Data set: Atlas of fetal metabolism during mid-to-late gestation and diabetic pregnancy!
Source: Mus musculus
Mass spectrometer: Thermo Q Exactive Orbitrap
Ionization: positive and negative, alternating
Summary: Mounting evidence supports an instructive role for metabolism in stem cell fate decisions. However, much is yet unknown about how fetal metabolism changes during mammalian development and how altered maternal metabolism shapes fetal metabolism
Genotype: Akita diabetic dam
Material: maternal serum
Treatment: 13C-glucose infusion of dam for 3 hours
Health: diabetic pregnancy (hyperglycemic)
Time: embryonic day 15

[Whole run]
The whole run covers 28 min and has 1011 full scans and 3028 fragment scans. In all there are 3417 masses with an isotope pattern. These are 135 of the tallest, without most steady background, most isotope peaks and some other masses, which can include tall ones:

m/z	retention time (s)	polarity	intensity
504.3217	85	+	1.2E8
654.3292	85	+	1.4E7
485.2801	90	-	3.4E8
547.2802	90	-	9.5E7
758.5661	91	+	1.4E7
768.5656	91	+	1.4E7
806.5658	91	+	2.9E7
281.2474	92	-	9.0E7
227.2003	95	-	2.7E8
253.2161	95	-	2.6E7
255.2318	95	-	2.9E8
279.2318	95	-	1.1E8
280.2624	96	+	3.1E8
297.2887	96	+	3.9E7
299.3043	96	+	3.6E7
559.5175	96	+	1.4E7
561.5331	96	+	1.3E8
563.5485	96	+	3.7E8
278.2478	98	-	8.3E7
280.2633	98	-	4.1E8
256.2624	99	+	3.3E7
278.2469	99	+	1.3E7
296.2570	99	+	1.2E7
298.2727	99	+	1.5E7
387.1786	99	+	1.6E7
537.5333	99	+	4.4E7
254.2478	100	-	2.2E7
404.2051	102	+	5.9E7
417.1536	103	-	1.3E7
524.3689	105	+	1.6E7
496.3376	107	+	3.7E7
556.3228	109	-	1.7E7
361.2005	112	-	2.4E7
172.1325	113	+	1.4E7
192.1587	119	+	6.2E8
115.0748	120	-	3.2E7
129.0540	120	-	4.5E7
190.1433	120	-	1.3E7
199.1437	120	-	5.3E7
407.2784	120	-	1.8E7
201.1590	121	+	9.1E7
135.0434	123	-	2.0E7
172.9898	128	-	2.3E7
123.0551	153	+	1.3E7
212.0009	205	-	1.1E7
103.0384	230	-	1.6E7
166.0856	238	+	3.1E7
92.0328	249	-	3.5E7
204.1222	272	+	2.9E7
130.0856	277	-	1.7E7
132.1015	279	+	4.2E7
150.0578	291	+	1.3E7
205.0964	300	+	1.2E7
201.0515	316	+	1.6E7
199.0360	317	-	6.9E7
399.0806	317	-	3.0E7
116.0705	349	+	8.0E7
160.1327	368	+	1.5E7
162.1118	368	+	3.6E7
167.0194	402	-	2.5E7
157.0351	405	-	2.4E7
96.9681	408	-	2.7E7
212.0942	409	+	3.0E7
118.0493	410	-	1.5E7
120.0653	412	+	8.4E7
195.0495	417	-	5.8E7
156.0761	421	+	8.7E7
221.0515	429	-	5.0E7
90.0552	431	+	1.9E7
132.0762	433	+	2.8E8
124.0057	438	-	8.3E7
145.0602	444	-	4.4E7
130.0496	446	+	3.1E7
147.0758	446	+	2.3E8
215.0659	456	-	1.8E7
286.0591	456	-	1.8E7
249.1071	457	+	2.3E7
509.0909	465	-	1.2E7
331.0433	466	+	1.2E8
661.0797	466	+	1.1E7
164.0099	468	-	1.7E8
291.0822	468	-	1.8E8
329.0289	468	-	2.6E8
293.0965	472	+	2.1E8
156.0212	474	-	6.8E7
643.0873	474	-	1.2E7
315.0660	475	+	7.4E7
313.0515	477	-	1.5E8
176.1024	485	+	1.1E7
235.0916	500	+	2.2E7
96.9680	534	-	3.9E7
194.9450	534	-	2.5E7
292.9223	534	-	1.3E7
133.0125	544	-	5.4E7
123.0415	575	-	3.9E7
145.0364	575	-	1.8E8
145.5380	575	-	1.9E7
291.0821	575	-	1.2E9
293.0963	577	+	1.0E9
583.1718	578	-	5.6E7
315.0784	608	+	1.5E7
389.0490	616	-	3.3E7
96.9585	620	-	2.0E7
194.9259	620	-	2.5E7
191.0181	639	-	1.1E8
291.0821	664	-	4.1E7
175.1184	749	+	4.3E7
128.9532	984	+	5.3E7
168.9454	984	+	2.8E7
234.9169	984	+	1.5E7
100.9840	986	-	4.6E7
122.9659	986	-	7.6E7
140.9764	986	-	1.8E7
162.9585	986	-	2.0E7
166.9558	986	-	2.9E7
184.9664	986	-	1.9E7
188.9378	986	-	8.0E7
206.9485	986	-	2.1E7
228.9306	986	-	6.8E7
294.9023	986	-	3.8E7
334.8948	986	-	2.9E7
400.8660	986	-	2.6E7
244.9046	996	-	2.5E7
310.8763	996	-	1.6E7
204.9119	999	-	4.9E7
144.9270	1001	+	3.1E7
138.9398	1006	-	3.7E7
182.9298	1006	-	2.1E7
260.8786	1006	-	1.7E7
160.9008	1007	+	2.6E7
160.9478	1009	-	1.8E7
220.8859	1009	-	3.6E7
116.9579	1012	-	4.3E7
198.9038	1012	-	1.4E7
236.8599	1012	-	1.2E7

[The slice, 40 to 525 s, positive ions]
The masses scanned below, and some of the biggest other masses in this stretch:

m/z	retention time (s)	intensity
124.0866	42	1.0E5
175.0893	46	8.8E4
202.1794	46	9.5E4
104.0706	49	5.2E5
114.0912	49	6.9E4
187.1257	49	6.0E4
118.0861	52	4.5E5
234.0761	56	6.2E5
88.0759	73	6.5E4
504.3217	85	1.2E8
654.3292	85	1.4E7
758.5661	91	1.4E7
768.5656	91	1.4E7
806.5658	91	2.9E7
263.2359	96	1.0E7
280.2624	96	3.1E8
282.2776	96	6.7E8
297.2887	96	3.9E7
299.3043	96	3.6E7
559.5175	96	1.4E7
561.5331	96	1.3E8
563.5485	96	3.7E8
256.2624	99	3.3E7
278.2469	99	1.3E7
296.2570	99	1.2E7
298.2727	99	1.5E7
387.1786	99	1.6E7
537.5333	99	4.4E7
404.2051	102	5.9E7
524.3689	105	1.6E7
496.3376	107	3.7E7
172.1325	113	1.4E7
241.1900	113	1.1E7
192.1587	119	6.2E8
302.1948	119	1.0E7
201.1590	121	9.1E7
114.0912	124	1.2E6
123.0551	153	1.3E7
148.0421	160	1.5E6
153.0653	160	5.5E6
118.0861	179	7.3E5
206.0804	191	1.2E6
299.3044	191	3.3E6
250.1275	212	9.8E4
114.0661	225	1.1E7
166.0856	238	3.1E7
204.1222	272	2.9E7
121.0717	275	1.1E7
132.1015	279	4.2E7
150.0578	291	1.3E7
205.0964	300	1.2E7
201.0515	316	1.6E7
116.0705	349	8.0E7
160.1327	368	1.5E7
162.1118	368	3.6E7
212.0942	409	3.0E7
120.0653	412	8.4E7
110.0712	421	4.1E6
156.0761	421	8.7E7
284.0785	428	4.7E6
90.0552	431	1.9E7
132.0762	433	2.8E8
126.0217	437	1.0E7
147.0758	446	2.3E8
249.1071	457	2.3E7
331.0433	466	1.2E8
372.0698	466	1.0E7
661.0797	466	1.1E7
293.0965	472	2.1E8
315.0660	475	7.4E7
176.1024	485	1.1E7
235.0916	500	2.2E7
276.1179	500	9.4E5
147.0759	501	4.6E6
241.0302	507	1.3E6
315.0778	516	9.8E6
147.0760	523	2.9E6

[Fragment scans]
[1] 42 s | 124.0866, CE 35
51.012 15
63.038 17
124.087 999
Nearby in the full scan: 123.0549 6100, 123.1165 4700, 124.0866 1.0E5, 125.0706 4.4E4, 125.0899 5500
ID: Tentative composition C6H10N3+. A better scan would help confirm this.

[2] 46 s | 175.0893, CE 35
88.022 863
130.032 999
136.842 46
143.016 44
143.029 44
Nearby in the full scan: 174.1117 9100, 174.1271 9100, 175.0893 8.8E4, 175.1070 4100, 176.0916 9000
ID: Tentatively N,N-dimethylmorpholine-4-carbothioamide, CN(C)C(=S)N1CCOCC1 (C7H14N2OS, [M+H]+). A better scan would help confirm this.
Fragment ions: 88.022 C3H6NS+; 130.032 C5H8NOS+
Candidates for C7H14N2OS [M+H]+, with the chance of each: 0.55 N,N-dimethylmorpholine-4-carbothioamide, CN(C)C(=S)N1CCOCC1; 0.45 none of these

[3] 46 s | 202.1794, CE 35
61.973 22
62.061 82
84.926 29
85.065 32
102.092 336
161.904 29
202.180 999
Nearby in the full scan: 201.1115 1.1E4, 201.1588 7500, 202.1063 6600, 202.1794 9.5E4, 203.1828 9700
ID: [M+H]+ of C11H23NO2, probably 4-Hydroxy-1-(2-hydroxyethyl)-2,2,6,6-tetramethylpiperidine, CC1(C)CC(O)CC(C)(C)N1CCO. Class: Piperidines.
Fragment ions: 62.061 C2H8NO+; 85.065 C5H9O+; 102.092 C5H12NO+; 202.180 C11H24NO2+ precursor
Candidates for C11H23NO2 [M+H]+, with the chance of each: 0.77 4-Hydroxy-1-(2-hydroxyethyl)-2,2,6,6-tetramethylpiperidine, CC1(C)CC(O)CC(C)(C)N1CCO; 0.04 1-(2-hydroxyethyl)-2,2,5,6-tetramethylpiperidin-4-ol, CC1C(O)CC(C)(C)N(CCO)C1C; 0.04 1-(2-hydroxyethyl)-2,2,5,5-tetramethylpiperidin-4-ol, CC1(C)CN(CCO)C(C)(C)CC1O; 0.15 none of these

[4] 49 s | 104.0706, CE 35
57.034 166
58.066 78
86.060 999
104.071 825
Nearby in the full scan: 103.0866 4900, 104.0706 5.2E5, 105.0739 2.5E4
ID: Tentatively 3-aminoisobutanoic acid, CC(CN)C(=O)O or a related isomer (C4H9NO2, [M+H]+).
Fragment ions: 57.034 C3H5O+; 58.066 C3H8N+; 86.060 C4H8NO+; 104.071 C4H10NO2+ precursor
Candidates for C4H9NO2 [M+H]+, with the chance of each: 0.40 3-aminoisobutanoic acid, CC(CN)C(=O)O; 0.60 none of these

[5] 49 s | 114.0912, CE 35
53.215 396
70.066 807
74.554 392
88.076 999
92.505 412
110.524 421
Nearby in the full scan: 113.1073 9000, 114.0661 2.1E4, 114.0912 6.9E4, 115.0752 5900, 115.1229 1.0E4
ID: Likely formula C6H11NO ([M+H]+, ion C6H12NO+).
Fragment ions: 70.066 C4H8N+; 88.076 C4H10NO+
Candidates for C6H13NO2 [M+H-H2O]+, with the chance of each: 0.16 4-(2-Hydroxyethyl)morpholine, OCCN1CCOCC1; 0.84 none of these

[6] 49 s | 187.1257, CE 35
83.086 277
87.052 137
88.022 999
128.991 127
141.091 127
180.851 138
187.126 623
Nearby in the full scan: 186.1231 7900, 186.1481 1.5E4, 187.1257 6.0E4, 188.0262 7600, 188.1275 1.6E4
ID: By mass alone: 83.086 C6H11+. No formula scored well. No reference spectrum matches.

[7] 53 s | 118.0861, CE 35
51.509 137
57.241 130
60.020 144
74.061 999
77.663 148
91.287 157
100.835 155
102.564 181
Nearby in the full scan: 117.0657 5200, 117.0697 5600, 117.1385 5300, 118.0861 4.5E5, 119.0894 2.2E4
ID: Composition C5H12NO2+; not identified further. A better scan would help confirm this.
Fragment ions: 74.061 C3H8NO+

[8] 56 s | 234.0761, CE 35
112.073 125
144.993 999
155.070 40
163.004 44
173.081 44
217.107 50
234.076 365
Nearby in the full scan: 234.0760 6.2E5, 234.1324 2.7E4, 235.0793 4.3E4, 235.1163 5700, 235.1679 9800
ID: Tentatively C[N+](C)(CCO)CCCS(=O)(=O)[O-] (C7H17NO4S, [M+Na]+). Class: Organic sulfonic acids and derivatives.
Fragment ions: 112.073 C4H11NNaO+; 144.993 C3H6NaO3S+; 163.004 C3H8NaO4S+; 234.076 C7H17NNaO4S+ precursor
Candidates for C7H17NO4S [M+Na]+, with the chance of each: 0.59 C[N+](C)(CCO)CCCS(=O)(=O)[O-]; 0.41 none of these

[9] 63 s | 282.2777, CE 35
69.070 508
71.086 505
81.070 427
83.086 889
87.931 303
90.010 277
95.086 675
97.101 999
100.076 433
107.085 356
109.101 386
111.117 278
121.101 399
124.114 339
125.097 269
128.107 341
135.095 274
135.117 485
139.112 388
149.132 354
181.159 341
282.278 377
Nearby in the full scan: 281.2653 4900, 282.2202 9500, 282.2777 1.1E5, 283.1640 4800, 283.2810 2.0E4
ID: A weak lead: FA 18:1 amide, C18H35NO, [M+H]+.
Fragment ions: 69.070 C5H9+; 71.086 C5H11+; 81.070 C6H9+; 83.086 C6H11+; 95.086 C7H11+; 97.101 C7H13+; 100.076 C5H10NO+; 107.085 C8H11+; 109.101 C8H13+; 111.117 C8H15+; 121.101 C9H13+; 125.097 C8H13O+; 128.107 C7H14NO+; 135.117 C10H15+; 139.112 C9H15O+; 149.132 C11H17+; 181.159 C12H21O+; 282.278 C18H36NO+ precursor

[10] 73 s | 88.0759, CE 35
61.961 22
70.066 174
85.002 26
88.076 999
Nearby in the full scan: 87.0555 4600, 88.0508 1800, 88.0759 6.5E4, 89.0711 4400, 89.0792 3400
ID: Tentative composition C4H10NO+. Possibly formed in the source.
Fragment ions: 70.066 C4H8N+; 88.076 C4H10NO+ precursor

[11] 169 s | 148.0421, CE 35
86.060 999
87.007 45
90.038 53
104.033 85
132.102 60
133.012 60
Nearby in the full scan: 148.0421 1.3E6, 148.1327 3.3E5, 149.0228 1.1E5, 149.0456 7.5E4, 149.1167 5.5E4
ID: Composition C5H10NO2S+; not identified further.
Fragment ions: 86.060 C4H8NO+; 90.038 C3H8NS+

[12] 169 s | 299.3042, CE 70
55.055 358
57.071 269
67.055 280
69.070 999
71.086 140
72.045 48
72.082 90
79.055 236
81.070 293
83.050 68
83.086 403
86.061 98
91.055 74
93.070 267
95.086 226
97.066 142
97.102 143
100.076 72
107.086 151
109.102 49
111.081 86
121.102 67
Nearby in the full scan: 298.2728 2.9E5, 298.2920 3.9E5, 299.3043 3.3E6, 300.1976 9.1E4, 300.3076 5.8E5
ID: This mass peaks at the same time as that of scan 9, and together they fit one molecule, C18H35NO, as [M+H]+ there and [M+NH4]+ here. The ion is then C18H39N2O+.
Fragment ions: 55.055 C4H7+; 57.071 C4H9+; 67.055 C5H7+; 69.070 C5H9+; 71.086 C5H11+; 72.045 C3H6NO+; 72.082 C4H10N+; 79.055 C6H7+; 81.070 C6H9+; 83.050 C5H7O+; 83.086 C6H11+; 86.061 C4H8NO+; 91.055 C7H7+; 93.070 C7H9+; 95.086 C7H11+; 97.066 C6H9O+; 97.102 C7H13+; 100.076 C5H10NO+; 107.086 C8H11+; 109.102 C8H13+; 111.081 C7H11O+; 121.102 C9H13+

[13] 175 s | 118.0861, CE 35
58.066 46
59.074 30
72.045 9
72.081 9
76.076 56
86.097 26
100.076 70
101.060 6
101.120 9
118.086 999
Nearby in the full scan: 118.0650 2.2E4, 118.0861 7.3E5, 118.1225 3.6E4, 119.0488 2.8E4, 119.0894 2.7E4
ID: Composition C5H12NO2+; not identified further. Class: Carboxylic acids and derivatives.
Fragment ions: 58.066 C3H8N+; 72.045 C3H6NO+; 72.081 C4H10N+; 76.076 C3H10NO+; 100.076 C5H10NO+; 101.060 C5H9O2+; 118.086 C5H12NO2+ precursor

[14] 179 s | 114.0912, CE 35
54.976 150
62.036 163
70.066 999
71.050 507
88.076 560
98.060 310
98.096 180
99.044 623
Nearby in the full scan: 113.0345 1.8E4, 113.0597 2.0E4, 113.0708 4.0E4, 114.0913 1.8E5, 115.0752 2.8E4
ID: Composition C6H12NO+; not identified further.
Fragment ions: 70.066 C4H8N+; 71.050 C4H7O+; 88.076 C4H10NO+; 98.060 C5H8NO+

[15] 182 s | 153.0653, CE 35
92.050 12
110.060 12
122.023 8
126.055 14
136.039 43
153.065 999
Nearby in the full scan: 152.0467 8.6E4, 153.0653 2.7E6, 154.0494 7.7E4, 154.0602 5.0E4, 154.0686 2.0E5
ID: C7H8N2O2, seen as [M+H]+; assigned to N1-Methyl-2-pyridone-5-carboxamide, Cn1cc(C(N)=O)ccc1=O. Class: Pyridines and derivatives.
Fragment ions: 92.050 C6H6N+; 110.060 C6H8NO+; 122.023 C6H4NO2+; 126.055 C6H8NO2+; 136.039 C7H6NO2+; 153.065 C7H9N2O2+ precursor
Candidates for C7H8N2O2 [M+H]+, with the chance of each: 0.94 N1-Methyl-2-pyridone-5-carboxamide, Cn1cc(C(N)=O)ccc1=O; 0.06 none of these

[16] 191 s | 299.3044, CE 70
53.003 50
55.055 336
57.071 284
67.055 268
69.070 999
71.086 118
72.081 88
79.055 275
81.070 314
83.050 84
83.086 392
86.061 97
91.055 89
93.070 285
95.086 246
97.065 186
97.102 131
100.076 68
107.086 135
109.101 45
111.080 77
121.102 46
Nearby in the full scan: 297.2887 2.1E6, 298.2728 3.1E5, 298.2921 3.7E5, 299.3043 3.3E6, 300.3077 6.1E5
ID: Composition C18H39N2O+; not identified further. This ion alone may not settle the call.
Fragment ions: 53.003 C3HO+; 55.055 C4H7+; 57.071 C4H9+; 67.055 C5H7+; 69.070 C5H9+; 71.086 C5H11+; 72.081 C4H10N+; 79.055 C6H7+; 81.070 C6H9+; 83.050 C5H7O+; 83.086 C6H11+; 86.061 C4H8NO+; 91.055 C7H7+; 93.070 C7H9+; 95.086 C7H11+; 97.065 C6H9O+; 97.102 C7H13+; 100.076 C5H10NO+; 107.086 C8H11+; 109.101 C8H13+; 111.080 C7H11O+; 121.102 C9H13+

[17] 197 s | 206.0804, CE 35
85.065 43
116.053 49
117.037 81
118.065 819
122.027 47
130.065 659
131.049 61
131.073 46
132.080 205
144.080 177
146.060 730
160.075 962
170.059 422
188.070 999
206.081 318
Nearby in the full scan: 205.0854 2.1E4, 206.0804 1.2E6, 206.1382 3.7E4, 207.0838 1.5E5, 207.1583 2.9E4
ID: [M+H]+ of Indolelactic acid (C11H11NO3); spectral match. O=C(O)C(O)Cc1c[nH]c2ccccc12. Compound class: Indoles and derivatives.
Fragment ions: 118.065 C8H8N+ from *c1c[nH]c2ccccc12; 130.065 C9H8N+ indolylmethyl (quinolinium); 132.080 C9H10N+ from *Cc1c[nH]c2ccccc12; 144.080 C10H10N+; 146.060 C9H8NO+; 160.075 C10H10NO+; 170.059 C11H8NO+; 188.070 C11H10NO2+; 206.081 C11H12NO3+ precursor

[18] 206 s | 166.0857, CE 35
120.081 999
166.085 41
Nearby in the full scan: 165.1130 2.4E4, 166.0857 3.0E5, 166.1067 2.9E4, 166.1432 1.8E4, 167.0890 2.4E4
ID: [M+H]+, C9H11NO2, NC(Cc1ccccc1)C(=O)O, Phenylalanine [level 2]. Compound class: Organic acids and derivatives > Carboxylic acids and derivatives.
Fragment ions: 120.081 C8H10N+; 166.085 C9H12NO2+ precursor

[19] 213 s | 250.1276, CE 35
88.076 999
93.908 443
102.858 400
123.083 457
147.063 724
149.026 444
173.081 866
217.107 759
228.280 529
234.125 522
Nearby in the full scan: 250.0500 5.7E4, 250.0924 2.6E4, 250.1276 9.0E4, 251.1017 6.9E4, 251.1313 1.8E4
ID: Composition C10H20NO6+; not identified further. A better scan would help confirm this. Some main peaks are unassigned, so the spectrum may be mixed.

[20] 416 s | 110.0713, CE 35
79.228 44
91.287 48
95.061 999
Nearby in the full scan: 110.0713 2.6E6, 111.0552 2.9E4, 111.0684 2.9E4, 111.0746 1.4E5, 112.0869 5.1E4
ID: Composition C5H8N3+; not identified further. Possibly formed in the source.

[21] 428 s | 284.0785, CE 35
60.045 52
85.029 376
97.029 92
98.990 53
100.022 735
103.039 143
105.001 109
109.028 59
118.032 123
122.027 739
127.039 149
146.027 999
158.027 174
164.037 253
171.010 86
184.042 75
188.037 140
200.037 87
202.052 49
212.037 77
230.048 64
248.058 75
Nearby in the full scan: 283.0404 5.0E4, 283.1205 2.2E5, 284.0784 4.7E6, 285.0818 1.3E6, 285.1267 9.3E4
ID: Losses from the precursor: C6H10O5 to 122.027. By mass alone: 103.039 C4H7O3+, 97.029 C5H5O2+, 85.029 C4H5O2+, 60.045 C2H6NO+. No formula scored well. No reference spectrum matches.

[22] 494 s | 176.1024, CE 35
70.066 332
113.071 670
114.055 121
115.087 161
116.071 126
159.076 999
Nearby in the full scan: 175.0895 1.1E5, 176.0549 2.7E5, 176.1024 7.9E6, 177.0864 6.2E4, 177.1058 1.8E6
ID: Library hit: Citrulline; C6H13N3O3; [M+H]+; NC(=O)NCCCC(N)C(=O)O. Regioisomers cannot be ruled out by MS2. Belongs to Organic acids and derivatives > Carboxylic acids and derivatives.
Fragment ions: 70.066 C4H8N+; 113.071 C5H9N2O+; 114.055 C5H8NO2+; 115.087 C5H11N2O+; 116.071 C5H10NO2+ from *CCCC(N)C(=O)O; 159.076 C6H11N2O3+

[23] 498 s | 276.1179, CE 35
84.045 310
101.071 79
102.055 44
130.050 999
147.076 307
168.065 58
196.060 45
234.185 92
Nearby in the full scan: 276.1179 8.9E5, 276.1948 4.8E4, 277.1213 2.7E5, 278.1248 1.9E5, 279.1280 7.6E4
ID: Level 2: gamma-Glutamylglutamine | C10H17N3O6 | [M+H]+ | NC(=O)CCC(NC(=O)CCC(N)C(=O)O)C(=O)O Could also be Glu-Gln (NC(=O)CCC(NC(=O)C(N)CCC(=O)O)C(=O)O). Belongs to Organic acids and derivatives > Carboxylic acids and derivatives.
Fragment ions: 84.045 C4H6NO+; 101.071 C4H9N2O+; 102.055 C4H8NO2+; 130.050 C5H8NO3+; 147.076 C5H11N2O3+; 168.065 C8H10NO3+; 196.060 C9H10NO4+

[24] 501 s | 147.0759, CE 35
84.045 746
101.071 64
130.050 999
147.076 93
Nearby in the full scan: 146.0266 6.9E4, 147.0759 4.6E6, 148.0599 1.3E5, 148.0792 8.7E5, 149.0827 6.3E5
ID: Losses from the precursor: NH3 to 130.050. By mass alone: 130.050 C5H8NO3+, 101.071 C4H9N2O+, 84.045 C4H6NO+. Commonly read as 84.045 (glutamate or glutamine fragment), though other structures fit. No formula scored well. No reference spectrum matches.

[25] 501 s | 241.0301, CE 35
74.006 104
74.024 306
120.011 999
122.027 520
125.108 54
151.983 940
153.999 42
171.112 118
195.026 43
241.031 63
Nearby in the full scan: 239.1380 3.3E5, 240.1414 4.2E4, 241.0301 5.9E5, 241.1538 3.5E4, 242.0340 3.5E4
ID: Neutral formula C6H12N2O4S2 ([M+H]+); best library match Cystine, SMILES NC(CSSCC(N)C(=O)O)C(=O)O. Isomers are not excluded. Belongs to Carboxylic acids and derivatives.
Fragment ions: 74.006 C2H4NS+; 74.024 C2H4NO2+; 120.011 C3H6NO2S+; 122.027 C3H8NO2S+; 151.983 C3H6NO2S2+; 153.999 C3H8NO2S2+; 195.026 C5H11N2O2S2+; 241.031 C6H13N2O4S2+ precursor

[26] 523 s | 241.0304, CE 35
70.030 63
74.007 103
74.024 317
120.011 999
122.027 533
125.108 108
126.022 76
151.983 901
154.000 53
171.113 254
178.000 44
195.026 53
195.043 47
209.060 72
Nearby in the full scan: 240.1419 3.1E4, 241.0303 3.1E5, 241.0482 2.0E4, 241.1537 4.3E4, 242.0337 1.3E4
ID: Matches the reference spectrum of Cystine. Formula C6H12N2O4S2, ion [M+H]+, structure NC(CSSCC(N)C(=O)O)C(=O)O. (Carboxylic acids and derivatives).
Fragment ions: 74.024 C2H4NO2+; 120.011 C3H6NO2S+; 122.027 C3H8NO2S+; 151.983 C3H6NO2S2+; 154.000 C3H8NO2S2+; 178.000 C5H8NO2S2+; 195.026 C5H11N2O2S2+

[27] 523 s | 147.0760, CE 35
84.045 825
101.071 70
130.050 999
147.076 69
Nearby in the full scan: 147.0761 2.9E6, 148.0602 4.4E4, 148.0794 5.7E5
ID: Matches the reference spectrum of Glutamine. Formula C5H10N2O3, ion [M+H]+, structure NC(=O)CCC(N)C(=O)O. Regioisomers cannot be ruled out by MS2. Belongs to Organic acids and derivatives > Carboxylic acids and derivatives.
Fragment ions: 84.045 C4H6NO+; 101.071 C4H9N2O+; 130.050 C5H8NO3+; 147.076 C5H11N2O3+ precursor

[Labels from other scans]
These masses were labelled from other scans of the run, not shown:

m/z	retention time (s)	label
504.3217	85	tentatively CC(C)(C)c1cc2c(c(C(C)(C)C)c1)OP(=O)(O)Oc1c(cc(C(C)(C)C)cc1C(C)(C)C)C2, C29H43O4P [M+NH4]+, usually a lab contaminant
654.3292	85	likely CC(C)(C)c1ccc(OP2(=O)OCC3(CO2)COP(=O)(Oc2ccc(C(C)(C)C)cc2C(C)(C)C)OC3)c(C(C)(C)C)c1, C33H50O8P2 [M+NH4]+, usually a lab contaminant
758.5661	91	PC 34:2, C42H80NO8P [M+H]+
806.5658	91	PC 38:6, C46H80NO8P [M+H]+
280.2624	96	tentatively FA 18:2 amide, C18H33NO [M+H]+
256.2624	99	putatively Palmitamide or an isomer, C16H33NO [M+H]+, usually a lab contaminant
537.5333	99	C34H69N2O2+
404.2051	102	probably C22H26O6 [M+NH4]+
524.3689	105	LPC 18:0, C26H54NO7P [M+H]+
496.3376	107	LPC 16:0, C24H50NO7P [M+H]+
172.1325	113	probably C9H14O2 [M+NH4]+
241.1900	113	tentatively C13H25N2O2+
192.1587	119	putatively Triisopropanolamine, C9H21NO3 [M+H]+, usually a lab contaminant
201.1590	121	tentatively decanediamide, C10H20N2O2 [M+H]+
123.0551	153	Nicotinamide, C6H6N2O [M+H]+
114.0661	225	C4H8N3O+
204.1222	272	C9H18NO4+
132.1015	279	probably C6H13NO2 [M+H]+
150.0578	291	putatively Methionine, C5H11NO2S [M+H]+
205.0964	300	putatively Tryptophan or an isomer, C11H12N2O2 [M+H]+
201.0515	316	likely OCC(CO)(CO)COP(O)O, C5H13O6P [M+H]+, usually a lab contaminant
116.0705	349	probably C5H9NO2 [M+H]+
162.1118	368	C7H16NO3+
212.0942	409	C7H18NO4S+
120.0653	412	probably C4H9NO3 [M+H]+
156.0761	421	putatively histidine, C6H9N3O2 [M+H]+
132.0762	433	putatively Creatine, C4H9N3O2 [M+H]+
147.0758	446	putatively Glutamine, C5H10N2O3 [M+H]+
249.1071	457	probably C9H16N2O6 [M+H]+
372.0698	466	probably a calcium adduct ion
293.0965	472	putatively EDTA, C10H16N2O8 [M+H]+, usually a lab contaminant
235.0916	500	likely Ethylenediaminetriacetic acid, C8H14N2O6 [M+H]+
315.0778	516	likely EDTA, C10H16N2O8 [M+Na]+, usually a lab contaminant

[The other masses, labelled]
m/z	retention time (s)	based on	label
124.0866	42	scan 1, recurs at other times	tentatively C6H10N3+ (perhaps background, or a peak's tail)
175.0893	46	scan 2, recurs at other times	tentatively N,N-dimethylmorpholine-4-carbothioamide, C7H14N2OS [M+H]+ (perhaps background, or a peak's tail)
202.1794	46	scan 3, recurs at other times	likely 4-Hydroxy-1-(2-hydroxyethyl)-2,2,6,6-tetramethylpiperidine, C11H23NO2 [M+H]+, usually a lab contaminant (perhaps background, or a peak's tail)
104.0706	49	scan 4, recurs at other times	tentatively 3-aminoisobutanoic acid or an isomer, C4H9NO2 [M+H]+ (perhaps background, or a peak's tail)
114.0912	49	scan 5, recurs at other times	probably C6H11NO [M+H]+ (perhaps background, or a peak's tail)
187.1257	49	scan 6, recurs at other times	unknown (perhaps background, or a peak's tail)
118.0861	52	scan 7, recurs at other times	probably C5H12NO2+ (perhaps background, or a peak's tail)
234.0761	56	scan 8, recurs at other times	tentatively C[N+](C)(CCO)CCCS(=O)(=O)[O-], C7H17NO4S [M+Na]+, usually a lab contaminant (perhaps background, or a peak's tail)
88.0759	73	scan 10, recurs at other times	tentatively C4H10NO+ (perhaps background, or a peak's tail)
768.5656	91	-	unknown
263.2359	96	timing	probably [M+H-NH3]+ of the molecule that gives 280.2624 (tentatively FA 18:2 amide)
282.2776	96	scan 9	tentatively FA 18:1 amide, C18H35NO [M+H]+, usually a lab contaminant
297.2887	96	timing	probably [M+NH4]+ of the molecule that gives 280.2624 (tentatively FA 18:2 amide)
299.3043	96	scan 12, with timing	probably [M+NH4]+ of the molecule that gives 282.2776 (tentatively FA 18:1 amide), usually a lab contaminant
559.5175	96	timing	probably [2M+H]+ of the molecule that gives 280.2624 (tentatively FA 18:2 amide)
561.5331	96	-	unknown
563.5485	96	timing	probably [2M+H]+ of the molecule that gives 282.2776 (tentatively FA 18:1 amide), usually a lab contaminant
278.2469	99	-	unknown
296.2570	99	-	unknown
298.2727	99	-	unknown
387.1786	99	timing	probably [M+H]+ of the molecule that gives 404.2051 (C22H26O6)
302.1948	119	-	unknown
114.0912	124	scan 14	C6H12NO+
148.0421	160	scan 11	C5H10NO2S+
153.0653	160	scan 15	N1-Methyl-2-pyridone-5-carboxamide, C7H8N2O2 [M+H]+
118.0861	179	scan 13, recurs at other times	C5H12NO2+ (perhaps background, or a peak's tail)
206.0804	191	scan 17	putatively Indolelactic acid, C11H11NO3 [M+H]+
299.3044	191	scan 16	probably C18H39N2O+
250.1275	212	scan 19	probably C10H20NO6+ (the spectrum may be mixed)
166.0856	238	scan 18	putatively Phenylalanine, C9H11NO2 [M+H]+
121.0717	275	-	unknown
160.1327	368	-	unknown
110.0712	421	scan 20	probably C5H8N3+
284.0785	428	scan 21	unknown
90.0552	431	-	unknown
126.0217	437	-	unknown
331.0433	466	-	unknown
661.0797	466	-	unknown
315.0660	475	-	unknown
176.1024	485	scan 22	putatively Citrulline, C6H13N3O3 [M+H]+
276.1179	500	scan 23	putatively gamma-Glutamylglutamine or an isomer, C10H17N3O6 [M+H]+
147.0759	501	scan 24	unknown
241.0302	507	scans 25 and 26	putatively Cystine, C6H12N2O4S2 [M+H]+
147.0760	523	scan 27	putatively Glutamine, C5H10N2O3 [M+H]+

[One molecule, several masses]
- At 96 s, 3 masses probably come from one molecule, tentatively FA 18:1 amide (C18H35NO), usually a lab contaminant: 282.2776 [M+H]+, 299.3043 [M+NH4]+ and 563.5485 [2M+H]+.
- At 96 s, 4 masses probably come from one molecule, tentatively FA 18:2 amide (C18H33NO): 280.2624 [M+H]+, 297.2887 [M+NH4]+, 559.5175 [2M+H]+ and 263.2359 [M+H-NH3]+.
- At 102 s, 2 masses probably come from one molecule, C22H26O6: 404.2051 [M+NH4]+ and 387.1786 [M+H]+.